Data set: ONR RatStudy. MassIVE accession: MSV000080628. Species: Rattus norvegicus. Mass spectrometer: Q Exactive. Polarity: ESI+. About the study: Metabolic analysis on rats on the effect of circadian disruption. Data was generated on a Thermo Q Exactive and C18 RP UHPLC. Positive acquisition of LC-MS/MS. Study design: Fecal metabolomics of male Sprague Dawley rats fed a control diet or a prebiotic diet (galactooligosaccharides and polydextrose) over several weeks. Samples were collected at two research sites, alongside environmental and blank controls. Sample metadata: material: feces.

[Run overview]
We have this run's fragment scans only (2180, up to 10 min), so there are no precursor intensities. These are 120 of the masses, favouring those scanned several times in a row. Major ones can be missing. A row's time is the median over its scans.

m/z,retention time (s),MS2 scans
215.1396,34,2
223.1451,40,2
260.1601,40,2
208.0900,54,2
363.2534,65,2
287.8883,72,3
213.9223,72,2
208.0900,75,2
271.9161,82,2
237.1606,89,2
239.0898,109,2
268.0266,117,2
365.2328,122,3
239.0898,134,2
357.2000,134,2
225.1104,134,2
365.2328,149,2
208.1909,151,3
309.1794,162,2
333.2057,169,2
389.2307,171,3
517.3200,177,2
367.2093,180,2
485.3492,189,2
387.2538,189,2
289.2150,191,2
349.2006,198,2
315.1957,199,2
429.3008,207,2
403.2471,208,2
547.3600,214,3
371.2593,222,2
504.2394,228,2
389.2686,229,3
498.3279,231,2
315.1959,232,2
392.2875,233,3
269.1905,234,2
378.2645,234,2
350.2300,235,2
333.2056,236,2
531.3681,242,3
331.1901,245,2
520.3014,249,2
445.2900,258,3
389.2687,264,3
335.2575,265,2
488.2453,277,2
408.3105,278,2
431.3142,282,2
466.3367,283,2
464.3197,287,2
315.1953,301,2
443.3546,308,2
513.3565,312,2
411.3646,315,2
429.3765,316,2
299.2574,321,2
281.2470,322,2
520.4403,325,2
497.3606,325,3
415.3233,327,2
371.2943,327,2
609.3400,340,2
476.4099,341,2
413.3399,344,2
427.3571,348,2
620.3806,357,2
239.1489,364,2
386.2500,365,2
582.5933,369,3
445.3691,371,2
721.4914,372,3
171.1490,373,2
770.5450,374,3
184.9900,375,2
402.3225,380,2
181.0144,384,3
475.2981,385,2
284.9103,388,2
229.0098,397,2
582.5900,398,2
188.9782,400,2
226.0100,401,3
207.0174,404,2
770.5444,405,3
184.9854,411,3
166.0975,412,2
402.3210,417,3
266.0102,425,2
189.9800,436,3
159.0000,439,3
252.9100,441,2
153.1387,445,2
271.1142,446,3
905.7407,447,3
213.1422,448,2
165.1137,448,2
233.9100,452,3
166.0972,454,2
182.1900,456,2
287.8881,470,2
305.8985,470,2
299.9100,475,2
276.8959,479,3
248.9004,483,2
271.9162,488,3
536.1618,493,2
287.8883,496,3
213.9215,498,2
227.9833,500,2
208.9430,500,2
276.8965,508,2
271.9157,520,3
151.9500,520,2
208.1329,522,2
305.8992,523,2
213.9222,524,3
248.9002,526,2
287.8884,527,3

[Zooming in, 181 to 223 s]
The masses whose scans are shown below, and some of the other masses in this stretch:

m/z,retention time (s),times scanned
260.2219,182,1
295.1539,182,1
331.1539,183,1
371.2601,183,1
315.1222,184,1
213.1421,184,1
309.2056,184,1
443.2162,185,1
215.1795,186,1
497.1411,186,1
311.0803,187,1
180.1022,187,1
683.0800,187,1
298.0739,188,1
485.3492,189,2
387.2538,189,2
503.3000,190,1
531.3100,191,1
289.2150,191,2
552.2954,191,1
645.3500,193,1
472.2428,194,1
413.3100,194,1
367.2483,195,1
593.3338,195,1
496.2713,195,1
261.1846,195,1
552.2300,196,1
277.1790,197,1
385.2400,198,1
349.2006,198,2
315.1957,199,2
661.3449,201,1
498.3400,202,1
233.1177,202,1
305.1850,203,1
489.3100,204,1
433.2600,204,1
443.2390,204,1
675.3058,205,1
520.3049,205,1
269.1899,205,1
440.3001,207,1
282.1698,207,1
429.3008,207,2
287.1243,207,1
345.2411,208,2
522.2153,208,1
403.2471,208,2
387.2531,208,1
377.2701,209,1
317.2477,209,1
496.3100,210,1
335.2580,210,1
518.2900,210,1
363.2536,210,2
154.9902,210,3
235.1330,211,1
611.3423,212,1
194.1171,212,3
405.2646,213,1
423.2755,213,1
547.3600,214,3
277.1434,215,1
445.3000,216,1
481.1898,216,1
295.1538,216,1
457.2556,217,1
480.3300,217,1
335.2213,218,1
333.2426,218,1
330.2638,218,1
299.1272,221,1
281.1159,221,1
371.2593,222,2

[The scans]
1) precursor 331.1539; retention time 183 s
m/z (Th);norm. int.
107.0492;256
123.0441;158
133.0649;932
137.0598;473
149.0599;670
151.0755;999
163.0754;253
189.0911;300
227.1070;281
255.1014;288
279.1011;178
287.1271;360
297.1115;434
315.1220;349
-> The ion is C19H23O5+.
Peak formulas, by exact mass: 107.0492 C7H7O+; 123.0441 C7H7O2+; 133.0649 C9H9O+ loss of C10H14O4; 137.0598 C8H9O2+ loss of C11H14O3; 149.0599 C9H9O2+ loss of C10H14O3; 151.0755 C9H11O2+ loss of C10H12O3; 163.0754 C10H11O2+ loss of C9H12O3; 189.0911 C12H13O2+ loss of C7H10O3; 227.1070 C15H15O2+ loss of C4H8O3; 255.1014 C16H15O3+ loss of C3H8O2; 279.1011 C18H15O3+; 287.1271 C17H19O4+ loss of C2H4O; 297.1115 C18H17O4+; 315.1220 C18H19O5+ loss of CH4

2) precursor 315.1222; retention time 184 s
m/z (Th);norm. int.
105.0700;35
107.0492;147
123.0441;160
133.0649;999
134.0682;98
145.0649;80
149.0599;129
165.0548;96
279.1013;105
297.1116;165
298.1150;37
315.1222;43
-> The ion is C18H19O5+. Likely class: Furanoid lignans.
Peak formulas, by exact mass: 107.0492 C7H7O+; 123.0441 C7H7O2+ loss of C11H12O3; 133.0649 C9H9O+ loss of C9H10O4; 145.0649 C10H9O+ loss of C8H10O4; 149.0599 C9H9O2+ loss of C9H10O3; 165.0548 C9H9O3+ loss of C9H10O2; 279.1013 C18H15O3+ loss of 2 H2O; 297.1116 C18H17O4+ loss of H2O; 315.1222 C18H19O5+ (precursor)

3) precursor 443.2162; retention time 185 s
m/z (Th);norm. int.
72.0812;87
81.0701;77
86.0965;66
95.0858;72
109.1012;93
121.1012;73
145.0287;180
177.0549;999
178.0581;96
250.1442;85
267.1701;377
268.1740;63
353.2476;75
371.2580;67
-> The ion is C24H31N2O6+. Likely class: Cinnamic acids and derivatives.
Peak formulas, by exact mass: 72.0812 C4H10N+; 81.0701 C6H9+; 86.0965 C5H12N+; 95.0858 C7H11+; 109.1012 C8H13+; 121.1012 C9H13+; 145.0287 C9H5O2+; 177.0549 C10H9O3+; 250.1442 C14H20NO3+ loss of C10H11NO3; 267.1701 C14H23N2O3+ loss of C10H8O3

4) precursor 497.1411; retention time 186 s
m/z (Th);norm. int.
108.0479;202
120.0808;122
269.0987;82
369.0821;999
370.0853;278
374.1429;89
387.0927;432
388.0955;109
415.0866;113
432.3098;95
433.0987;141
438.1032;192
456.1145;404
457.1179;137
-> By mass alone: 120.0808 C8H10N+.

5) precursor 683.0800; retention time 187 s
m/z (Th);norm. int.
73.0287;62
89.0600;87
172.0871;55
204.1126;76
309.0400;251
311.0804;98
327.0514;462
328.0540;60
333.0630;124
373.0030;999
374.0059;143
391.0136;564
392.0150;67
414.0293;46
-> By mass alone: 89.0600 C4H9O2+, 73.0287 C3H5O2+.

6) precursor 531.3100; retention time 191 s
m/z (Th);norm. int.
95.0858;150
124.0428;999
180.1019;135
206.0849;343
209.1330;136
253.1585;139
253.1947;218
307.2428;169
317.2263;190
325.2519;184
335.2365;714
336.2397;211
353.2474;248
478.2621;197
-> Tentatively CC(C=CC(=O)NCCS(=O)(=O)O)C1CCC2C3C(O)C(O)C4CC(O)CCC4(C)C3CCC12C or a related isomer (C26H43NO7S, [M+NH4]+). Likely class: Steroids and steroid derivatives.
Peak formulas, by exact mass: 95.0858 C7H11+; 124.0428 C3H10NO2S+; 180.1019 C10H14NO2+; 206.0849 C8H16NO3S+; 253.1947 C19H25+; 325.2519 C23H33O+; 478.2621 C26H40NO5S+ loss of 2 H2O + NH3
Possible structures for C26H43NO7S [M+NH4]+ (probability): CC(C=CC(=O)NCCS(=O)(=O)O)C1CCC2C3C(O)C(O)C4CC(O)CCC4(C)C3CCC12C, p=0.43; other, p=0.57

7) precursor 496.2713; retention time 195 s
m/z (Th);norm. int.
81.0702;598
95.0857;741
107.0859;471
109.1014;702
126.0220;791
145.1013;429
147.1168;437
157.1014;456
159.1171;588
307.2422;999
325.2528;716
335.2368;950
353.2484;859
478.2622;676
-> Elutes with scan 6, and the two masses fit one molecule, C26H43NO7S, as [M+NH4]+ there and [M+H-H2O]+ here. The ion is then C26H42NO6S+.
Peak formulas, by exact mass: 81.0702 C6H9+; 95.0857 C7H11+; 107.0859 C8H11+; 109.1014 C8H13+; 126.0220 C2H8NO3S+; 145.1013 C11H13+; 147.1168 C11H15+; 157.1014 C12H13+; 159.1171 C12H15+; 307.2422 C23H31+; 325.2528 C23H33O+ loss of C3H9NO5S; 335.2368 C24H31O+; 353.2484 C24H33O2+; 478.2622 C26H40NO5S+ loss of H2O

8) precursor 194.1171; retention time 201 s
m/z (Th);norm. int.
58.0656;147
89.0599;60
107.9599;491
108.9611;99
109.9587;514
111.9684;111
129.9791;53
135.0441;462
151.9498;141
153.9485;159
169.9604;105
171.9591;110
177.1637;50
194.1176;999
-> C11H16NO2+; most likely C11H15NO2 as [M+H]+. No structure assigned. Some main peaks are unassigned, so the spectrum may be mixed.

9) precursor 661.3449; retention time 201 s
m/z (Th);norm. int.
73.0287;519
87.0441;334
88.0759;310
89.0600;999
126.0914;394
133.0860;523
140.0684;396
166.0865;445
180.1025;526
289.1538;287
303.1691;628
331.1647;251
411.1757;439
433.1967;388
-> Tentative composition C33H49N4O10+.
Peak formulas, by exact mass: 73.0287 C3H5O2+; 87.0441 C4H7O2+; 88.0759 C4H10NO+; 89.0600 C4H9O2+; 126.0914 C7H12NO+; 133.0860 C6H13O3+; 140.0684 C5H8N4O+•; 166.0865 C9H12NO2+; 180.1025 C10H14NO2+; 289.1538 C16H21N2O3+; 303.1691 C17H23N2O3+; 331.1647 C18H23N2O4+; 411.1757 C19H27N2O8+; 433.1967 C22H29N2O7+

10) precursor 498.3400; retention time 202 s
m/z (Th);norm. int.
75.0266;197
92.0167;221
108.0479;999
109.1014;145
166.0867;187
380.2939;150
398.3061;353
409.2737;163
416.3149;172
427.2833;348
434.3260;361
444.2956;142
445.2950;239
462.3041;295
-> Tentative composition C27H48NO7+. A better scan would help confirm this.
Peak formulas, by exact mass: 109.1014 C8H13+; 166.0867 C9H12NO2+; 380.2939 C26H38NO+; 398.3061 C26H40NO2+; 409.2737 C27H37O3+; 416.3149 C26H42NO3+; 427.2833 C27H39O4+; 434.3260 C26H44NO4+ loss of CH2O2 + H2O; 444.2956 C23H42NO7+ loss of C4H6; 445.2950 C27H41O5+ loss of 2 H2O + NH3

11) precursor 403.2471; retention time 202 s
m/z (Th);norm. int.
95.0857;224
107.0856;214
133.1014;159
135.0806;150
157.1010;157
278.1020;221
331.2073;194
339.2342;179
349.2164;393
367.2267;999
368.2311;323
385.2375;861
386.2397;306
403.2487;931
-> C24H35O5+; most likely C24H34O5 as [M+H]+. No structure assigned. Likely class: Steroids and steroid derivatives.
Peak formulas, by exact mass: 95.0857 C7H11+; 107.0856 C8H11+; 133.1014 C10H13+; 135.0806 C9H11O+; 157.1010 C12H13+; 331.2073 C24H27O+; 339.2342 C23H31O2+ loss of CH2O2 + H2O; 349.2164 C24H29O2+ loss of 3 H2O; 367.2267 C24H31O3+ loss of 2 H2O; 385.2375 C24H33O4+ loss of H2O; 403.2487 C24H35O5+ (precursor)
Possible structures for C24H34O5 [M+H]+ (probability): Dehydrocholic acid, CC(CCC(=O)O)C1CCC2C3C(=O)CC4CC(=O)CCC4(C)C3CC(=O)C12C, p=0.15; CC(CCC(=O)O)C1CCC2C3CC(=O)C4CC(=O)CCC4(C)C3CC(=O)C12C, p=0.08; other, p=0.77

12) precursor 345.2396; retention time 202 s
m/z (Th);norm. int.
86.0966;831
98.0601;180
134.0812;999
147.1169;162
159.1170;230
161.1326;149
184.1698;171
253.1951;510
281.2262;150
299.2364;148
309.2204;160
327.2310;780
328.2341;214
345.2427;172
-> Precursor loses H2O to 327.2310, 2 H2O to 309.2204. By mass alone: 161.1326 C12H17+, 147.1169 C11H15+, 134.0812 C5H12NO3+, 86.0966 C5H12N+.

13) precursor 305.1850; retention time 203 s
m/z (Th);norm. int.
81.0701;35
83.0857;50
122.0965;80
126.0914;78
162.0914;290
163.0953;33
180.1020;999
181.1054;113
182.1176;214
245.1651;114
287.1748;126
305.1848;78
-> Precursor loses H2O to 287.1748, C2H4O2 to 245.1651. Candidate ion formulas, none certain: C17H25N2O3+ 0.89. The first would be C17H24N2O3 as [M+H]+. Assuming C17H25N2O3+: assigned product ions: 287.1748 C17H23N2O2+, 245.1651 C15H21N2O+, 182.1176 C10H16NO2+, 180.1020 C10H14NO2+, 162.0914 C10H12NO+, 126.0914 C7H12NO+, 122.0965 C8H12N+, 83.0857 C6H11+.

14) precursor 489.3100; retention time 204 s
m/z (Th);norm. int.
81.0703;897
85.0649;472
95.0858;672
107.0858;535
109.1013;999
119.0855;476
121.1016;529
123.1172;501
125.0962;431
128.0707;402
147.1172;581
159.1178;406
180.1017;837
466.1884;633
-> By mass alone: 159.1178 C12H15+, 147.1172 C11H15+, 123.1172 C9H15+, 121.1016 C9H13+, 119.0855 C9H11+, 109.1013 C8H13+, 107.0858 C8H11+, 95.0858 C7H11+, 81.0703 C6H9+. Candidate ion formulas, none certain: C31H41N2O3+ 0.13.

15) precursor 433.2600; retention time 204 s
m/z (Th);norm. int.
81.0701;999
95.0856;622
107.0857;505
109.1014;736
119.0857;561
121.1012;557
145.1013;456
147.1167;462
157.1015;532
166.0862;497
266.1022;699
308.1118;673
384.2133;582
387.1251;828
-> Tentative composition C25H37O6+. A better scan would help confirm this.
Peak formulas, by exact mass: 81.0701 C6H9+; 95.0856 C7H11+; 107.0857 C8H11+; 109.1014 C8H13+; 119.0857 C9H11+; 121.1012 C9H13+; 145.1013 C11H13+; 147.1167 C11H15+; 157.1015 C12H13+

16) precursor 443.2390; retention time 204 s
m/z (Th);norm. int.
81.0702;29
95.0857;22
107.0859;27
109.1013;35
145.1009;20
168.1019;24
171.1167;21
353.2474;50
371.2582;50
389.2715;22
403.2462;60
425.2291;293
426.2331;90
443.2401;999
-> Tentative composition C24H36NaO6+. A better scan would help confirm this.
Peak formulas, by exact mass: 81.0702 C6H9+; 95.0857 C7H11+; 107.0859 C8H11+; 109.1013 C8H13+; 145.1009 C11H13+; 171.1167 C13H15+; 425.2291 C24H34NaO5+ loss of H2O; 443.2401 C24H36NaO6+ (precursor)

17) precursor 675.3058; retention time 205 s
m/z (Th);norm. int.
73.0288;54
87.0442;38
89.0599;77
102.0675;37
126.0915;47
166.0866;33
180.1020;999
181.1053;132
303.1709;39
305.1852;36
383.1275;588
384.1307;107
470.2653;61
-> By mass alone: 89.0599 C4H9O2+, 73.0288 C3H5O2+.

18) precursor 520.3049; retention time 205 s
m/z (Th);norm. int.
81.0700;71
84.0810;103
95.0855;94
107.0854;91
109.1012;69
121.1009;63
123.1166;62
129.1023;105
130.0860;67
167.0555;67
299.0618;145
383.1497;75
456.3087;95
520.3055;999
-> By mass alone: 123.1166 C9H15+, 121.1009 C9H13+, 109.1012 C8H13+, 107.0854 C8H11+, 95.0855 C7H11+, 84.0810 C5H10N+, 81.0700 C6H9+.

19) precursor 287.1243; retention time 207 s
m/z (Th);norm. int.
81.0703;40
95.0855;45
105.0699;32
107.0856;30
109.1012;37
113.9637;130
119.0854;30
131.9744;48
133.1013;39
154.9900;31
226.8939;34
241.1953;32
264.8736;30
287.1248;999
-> C15H20NaO4+; most likely C15H20O4 as [M+Na]+. No structure assigned. A better scan would help confirm this.
Peak formulas, by exact mass: 81.0703 C6H9+; 95.0855 C7H11+ loss of C8H9NaO4; 105.0699 C8H9+ loss of C7H11NaO4; 107.0856 C8H11+ loss of C7H9NaO4; 109.1012 C8H13+ loss of C7H7NaO4; 119.0854 C9H11+ loss of C6H9NaO4; 133.1013 C10H13+ loss of C5H7NaO4; 287.1248 C15H20NaO4+ (precursor)

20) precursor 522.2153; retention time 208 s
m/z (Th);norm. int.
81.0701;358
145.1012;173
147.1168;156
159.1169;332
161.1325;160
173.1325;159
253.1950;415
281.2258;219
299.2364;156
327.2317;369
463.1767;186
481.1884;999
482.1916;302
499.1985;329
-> By mass alone: 173.1325 C13H17+, 161.1325 C12H17+, 159.1169 C12H15+, 147.1168 C11H15+, 145.1012 C11H13+, 81.0701 C6H9+. Candidate ion formulas, none certain: C26H36NO8S+ 0.11.

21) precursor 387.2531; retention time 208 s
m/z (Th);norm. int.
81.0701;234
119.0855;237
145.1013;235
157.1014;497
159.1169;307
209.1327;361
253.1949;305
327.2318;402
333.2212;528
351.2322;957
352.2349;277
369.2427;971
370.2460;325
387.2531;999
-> Level 3: related to the [M+H-H2O]+ ion of Gitoxigenin, CC12CCC(O)CC1CCC1C2CCC2(C)C(C3=CC(=O)OC3)C(O)CC12O, with +CH2 (+14.0157 Da). 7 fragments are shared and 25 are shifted. That gives C24H35O4+. Treat the relationship as a lead only.
Peak formulas, by exact mass: 81.0701 C6H9+; 119.0855 C9H11+; 145.1013 C11H13+; 157.1014 C12H13+; 159.1169 C12H15+; 209.1327 C16H17+ loss of C8H18O4; 333.2212 C24H29O+ loss of 3 H2O; 351.2322 C24H31O2+ loss of 2 H2O; 369.2427 C24H33O3+ loss of H2O; 387.2531 C24H35O4+ (precursor)

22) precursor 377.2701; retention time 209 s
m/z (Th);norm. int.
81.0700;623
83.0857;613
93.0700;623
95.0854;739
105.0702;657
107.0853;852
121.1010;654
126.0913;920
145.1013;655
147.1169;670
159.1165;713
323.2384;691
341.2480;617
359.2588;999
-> C23H37O4+; most likely C23H36O4 as [M+H]+. No structure assigned. Likely class: Steroids and steroid derivatives.
Peak formulas, by exact mass: 81.0700 C6H9+; 83.0857 C6H11+; 93.0700 C7H9+; 95.0854 C7H11+; 105.0702 C8H9+; 107.0853 C8H11+; 121.1010 C9H13+; 145.1013 C11H13+; 147.1169 C11H15+; 159.1165 C12H15+; 323.2384 C23H31O+ loss of 3 H2O; 341.2480 C23H33O2+ loss of 2 H2O; 359.2588 C23H35O3+ loss of H2O
Possible structures for C23H36O4 [M+H]+ (probability): Nor-3k, 7a-COOH, CC(CC(=O)O)C1CCC2C3C(O)CC4CC(=O)CCC4(C)C3CCC12C, p=0.07; CC(CC(=O)O)C1CCC2C3CC(O)C4CC(=O)CCC4(C)C3CCC12C, p=0.04; other, p=0.89

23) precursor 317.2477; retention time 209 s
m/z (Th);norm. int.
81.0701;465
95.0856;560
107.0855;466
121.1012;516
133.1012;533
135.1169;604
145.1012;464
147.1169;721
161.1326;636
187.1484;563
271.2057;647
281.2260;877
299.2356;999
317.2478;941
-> [M+H]+ of C21H32O2. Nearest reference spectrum pregnenolone, CC(=O)C1CCC2C3CC=C4CC(O)CCC4(C)C3CCC12C; the fit is partial, so an isomer is as likely. Belongs to Lipids and lipid-like molecules > Steroids and steroid derivatives.
Peak formulas, by exact mass: 81.0701 C6H9+; 95.0856 C7H11+; 107.0855 C8H11+; 121.1012 C9H13+ loss of C12H20O2; 133.1012 C10H13+ loss of C11H20O2; 135.1169 C10H15+ loss of C11H18O2; 145.1012 C11H13+ loss of C10H20O2; 147.1169 C11H15+ loss of C10H18O2; 161.1326 C12H17+ loss of C9H16O2; 187.1484 C14H19+ loss of C7H14O2; 281.2260 C21H29+ loss of 2 H2O; 299.2356 C21H31O+ loss of H2O; 317.2478 C21H33O2+ (precursor)

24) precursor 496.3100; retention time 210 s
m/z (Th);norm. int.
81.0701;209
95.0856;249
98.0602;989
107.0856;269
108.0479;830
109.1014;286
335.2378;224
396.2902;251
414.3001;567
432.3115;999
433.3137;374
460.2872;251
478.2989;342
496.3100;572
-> C27H46NO5S+; most likely C27H45NO5S as [M+H]+. No structure assigned. Likely class: Steroids and steroid derivatives.
Peak formulas, by exact mass: 81.0701 C6H9+; 95.0856 C7H11+; 98.0602 C5H8NO+; 107.0856 C8H11+; 108.0479 C3H10NOS+; 109.1014 C8H13+; 335.2378 C24H31O+; 396.2902 C26H38NO2+; 414.3001 C26H40NO3+; 460.2872 C27H42NO3S+ loss of 2 H2O; 478.2989 C27H44NO4S+ loss of H2O; 496.3100 C27H46NO5S+ (precursor)
Possible structures for C27H45NO5S [M+H]+ (probability): CC(CCC(=O)NCCS(C)=O)C1CCC2C3C(O)CC4CC(O)CCC4(C)C3CC(=O)C12C (in silico), p=0.14; other, p=0.86

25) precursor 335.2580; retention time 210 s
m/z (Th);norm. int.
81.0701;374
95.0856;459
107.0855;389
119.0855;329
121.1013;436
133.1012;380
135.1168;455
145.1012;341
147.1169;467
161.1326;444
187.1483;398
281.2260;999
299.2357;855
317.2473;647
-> Tentatively 11-Keto-pregnanediol, CC(O)C1CCC2C3CCC4CC(O)CCC4(C)C3C(=O)CC12C or a related isomer (C21H34O3, [M+H]+). Likely class: Steroids and steroid derivatives.
Peak formulas, by exact mass: 81.0701 C6H9+; 95.0856 C7H11+; 107.0855 C8H11+; 119.0855 C9H11+; 121.1013 C9H13+; 133.1012 C10H13+; 135.1168 C10H15+; 145.1012 C11H13+ loss of C10H22O3; 147.1169 C11H15+ loss of C10H20O3; 161.1326 C12H17+ loss of C9H18O3; 187.1483 C14H19+ loss of C7H16O3; 281.2260 C21H29+ loss of 3 H2O; 299.2357 C21H31O+ loss of 2 H2O; 317.2473 C21H33O2+ loss of H2O
Possible structures for C21H34O3 [M+H]+ (probability): 11-Keto-pregnanediol, CC(O)C1CCC2C3CCC4CC(O)CCC4(C)C3C(=O)CC12C, p=0.11; other, p=0.89

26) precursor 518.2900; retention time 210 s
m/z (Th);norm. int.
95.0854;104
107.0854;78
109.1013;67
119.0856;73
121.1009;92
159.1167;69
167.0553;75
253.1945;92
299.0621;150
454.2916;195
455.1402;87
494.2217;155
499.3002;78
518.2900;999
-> Appears at about the same time as scan 24, and the two masses fit one molecule, C27H45NO5S, as [M+H]+ there and [M+Na]+ here. Without that clue: By mass alone: 159.1167 C12H15+, 121.1009 C9H13+, 119.0856 C9H11+, 109.1013 C8H13+, 107.0854 C8H11+, 95.0854 C7H11+.

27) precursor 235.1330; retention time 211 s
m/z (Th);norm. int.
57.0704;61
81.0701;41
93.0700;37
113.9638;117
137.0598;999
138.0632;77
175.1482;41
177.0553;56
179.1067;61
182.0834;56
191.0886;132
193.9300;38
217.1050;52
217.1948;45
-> C14H19O3+; most likely C14H18O3 as [M+H]+. No structure assigned.
Peak formulas, by exact mass: 57.0704 C4H9+ loss of C10H10O3; 81.0701 C6H9+ loss of C8H10O3; 137.0598 C8H9O2+ loss of C6H10O; 177.0553 C10H9O3+ loss of C4H10; 179.1067 C11H15O2+ loss of C3H4O

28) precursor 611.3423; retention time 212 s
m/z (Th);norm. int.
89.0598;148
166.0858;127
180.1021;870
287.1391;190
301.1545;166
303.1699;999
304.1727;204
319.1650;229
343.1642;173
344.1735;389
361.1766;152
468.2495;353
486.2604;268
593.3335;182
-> C33H47N4O7+; most likely C33H46N4O7 as [M+H]+. No structure assigned. Likely class: Tetrapyrroles and derivatives.
Peak formulas, by exact mass: 166.0858 C9H12NO2+; 180.1021 C10H14NO2+; 287.1391 C16H19N2O3+; 301.1545 C17H21N2O3+; 303.1699 C17H23N2O3+; 319.1650 C17H23N2O4+; 343.1642 C19H23N2O4+; 361.1766 C19H25N2O5+; 468.2495 C26H34N3O5+ loss of C7H13NO2; 486.2604 C26H36N3O6+ loss of C7H11NO; 593.3335 C33H45N4O6+ loss of H2O

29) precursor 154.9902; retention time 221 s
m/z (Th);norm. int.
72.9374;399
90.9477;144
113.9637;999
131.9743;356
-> Likely inorganic or metal-containing ion.

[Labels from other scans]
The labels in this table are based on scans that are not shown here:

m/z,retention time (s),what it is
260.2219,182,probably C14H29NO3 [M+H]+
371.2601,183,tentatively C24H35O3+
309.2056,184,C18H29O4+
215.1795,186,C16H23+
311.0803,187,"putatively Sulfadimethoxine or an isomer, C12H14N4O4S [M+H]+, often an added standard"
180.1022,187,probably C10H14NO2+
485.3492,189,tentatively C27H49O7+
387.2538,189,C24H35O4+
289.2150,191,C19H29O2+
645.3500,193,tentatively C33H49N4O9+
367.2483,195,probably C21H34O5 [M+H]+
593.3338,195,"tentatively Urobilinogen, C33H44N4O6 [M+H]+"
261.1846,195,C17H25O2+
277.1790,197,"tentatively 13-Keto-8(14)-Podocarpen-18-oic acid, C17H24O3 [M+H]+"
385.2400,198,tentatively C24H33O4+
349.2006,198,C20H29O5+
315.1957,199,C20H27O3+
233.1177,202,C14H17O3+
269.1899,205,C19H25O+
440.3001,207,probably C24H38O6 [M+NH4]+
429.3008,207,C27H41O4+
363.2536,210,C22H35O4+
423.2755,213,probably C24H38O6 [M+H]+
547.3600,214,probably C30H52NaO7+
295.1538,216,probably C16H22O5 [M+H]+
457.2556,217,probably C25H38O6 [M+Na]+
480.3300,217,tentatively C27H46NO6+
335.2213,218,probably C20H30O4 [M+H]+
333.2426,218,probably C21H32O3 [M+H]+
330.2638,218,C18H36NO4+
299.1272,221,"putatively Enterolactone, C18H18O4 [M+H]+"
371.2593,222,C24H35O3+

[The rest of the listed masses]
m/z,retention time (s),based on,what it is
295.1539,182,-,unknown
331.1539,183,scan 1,C19H23O5+
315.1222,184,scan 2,C18H19O5+
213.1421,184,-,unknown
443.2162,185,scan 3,C24H31N2O6+
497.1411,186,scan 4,unknown
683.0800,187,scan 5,unknown
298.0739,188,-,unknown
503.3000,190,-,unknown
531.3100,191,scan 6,"tentatively CC(C=CC(=O)NCCS(=O)(=O)O)C1CCC2C3C(O)C(O)C4CC(O)CCC4(C)C3CCC12C or an isomer, C26H43NO7S [M+NH4]+"
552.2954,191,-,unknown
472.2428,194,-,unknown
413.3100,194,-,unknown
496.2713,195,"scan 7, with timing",probably [M+H-H2O]+ of the molecule that gives 531.3100 (C26H43NO7S)
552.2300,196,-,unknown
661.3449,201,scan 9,tentatively C33H49N4O10+
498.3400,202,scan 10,tentatively C27H48NO7+
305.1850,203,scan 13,unknown
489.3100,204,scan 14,unknown
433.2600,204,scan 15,tentatively C25H37O6+
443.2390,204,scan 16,tentatively C24H36NaO6+
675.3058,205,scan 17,unknown
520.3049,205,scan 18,unknown
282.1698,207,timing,probably [M+NH4]+ of the molecule that gives 287.1243 (C15H20O4)
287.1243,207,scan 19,probably C15H20O4 [M+Na]+
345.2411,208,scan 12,unknown
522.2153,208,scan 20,unknown
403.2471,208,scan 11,probably C24H34O5 [M+H]+
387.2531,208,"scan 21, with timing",probably [M+H-2H2O]+ of the molecule that gives 423.2755 (C24H38O6)
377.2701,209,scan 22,probably C23H36O4 [M+H]+
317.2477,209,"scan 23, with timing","tentatively pregnenolone or an isomer, C21H32O2 [M+H]+, though it may just be [M+H-H2O]+ of the molecule that gives 335.2580 (tentatively 11-Keto-pregnanediol or an isomer)"
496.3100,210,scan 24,probably C27H45NO5S [M+H]+
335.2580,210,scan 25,"tentatively 11-Keto-pregnanediol or an isomer, C21H34O3 [M+H]+"
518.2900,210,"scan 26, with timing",probably [M+Na]+ of the molecule that gives 496.3100 (C27H45NO5S)
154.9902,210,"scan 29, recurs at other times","probably an inorganic or metal-containing ion (perhaps background, or a peak's tail)"
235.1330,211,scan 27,probably C14H18O3 [M+H]+
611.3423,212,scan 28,probably C33H46N4O7 [M+H]+
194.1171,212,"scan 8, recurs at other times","probably C11H15NO2 [M+H]+ (the spectrum may be mixed) (perhaps background, or a peak's tail)"
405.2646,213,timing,probably [M+H-H2O]+ of the molecule that gives 423.2755 (C24H38O6)
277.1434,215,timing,probably [M+H-H2O]+ of the molecule that gives 295.1538 (C16H22O5)
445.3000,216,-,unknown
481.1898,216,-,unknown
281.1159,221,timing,probably [M+H-H2O]+ of the molecule that gives 299.1272 (putatively Enterolactone)

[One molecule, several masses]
- At 191 s, 2 masses probably come from one molecule, tentatively CC(C=CC(=O)NCCS(=O)(=O)O)C1CCC2C3C(O)C(O)C4CC(O)CCC4(C)C3CCC12C or an isomer (C26H43NO7S): 531.3100 [M+NH4]+ and 496.2713 [M+H-H2O]+.
- At 207 s, 2 masses probably come from one molecule, C15H20O4: 287.1243 [M+Na]+ and 282.1698 [M+NH4]+.
- At 210 s, 2 masses probably come from one molecule, C27H45NO5S: 496.3100 [M+H]+ and 518.2900 [M+Na]+.
- At 213 s, 3 masses probably come from one molecule, C24H38O6: 423.2755 [M+H]+, 405.2646 [M+H-H2O]+ and 387.2531 [M+H-2H2O]+.
- At 216 s, 2 masses probably come from one molecule, C16H22O5: 295.1538 [M+H]+ and 277.1434 [M+H-H2O]+.
- At 221 s, 2 masses probably come from one molecule, putatively Enterolactone (C18H18O4): 299.1272 [M+H]+ and 281.1159 [M+H-H2O]+.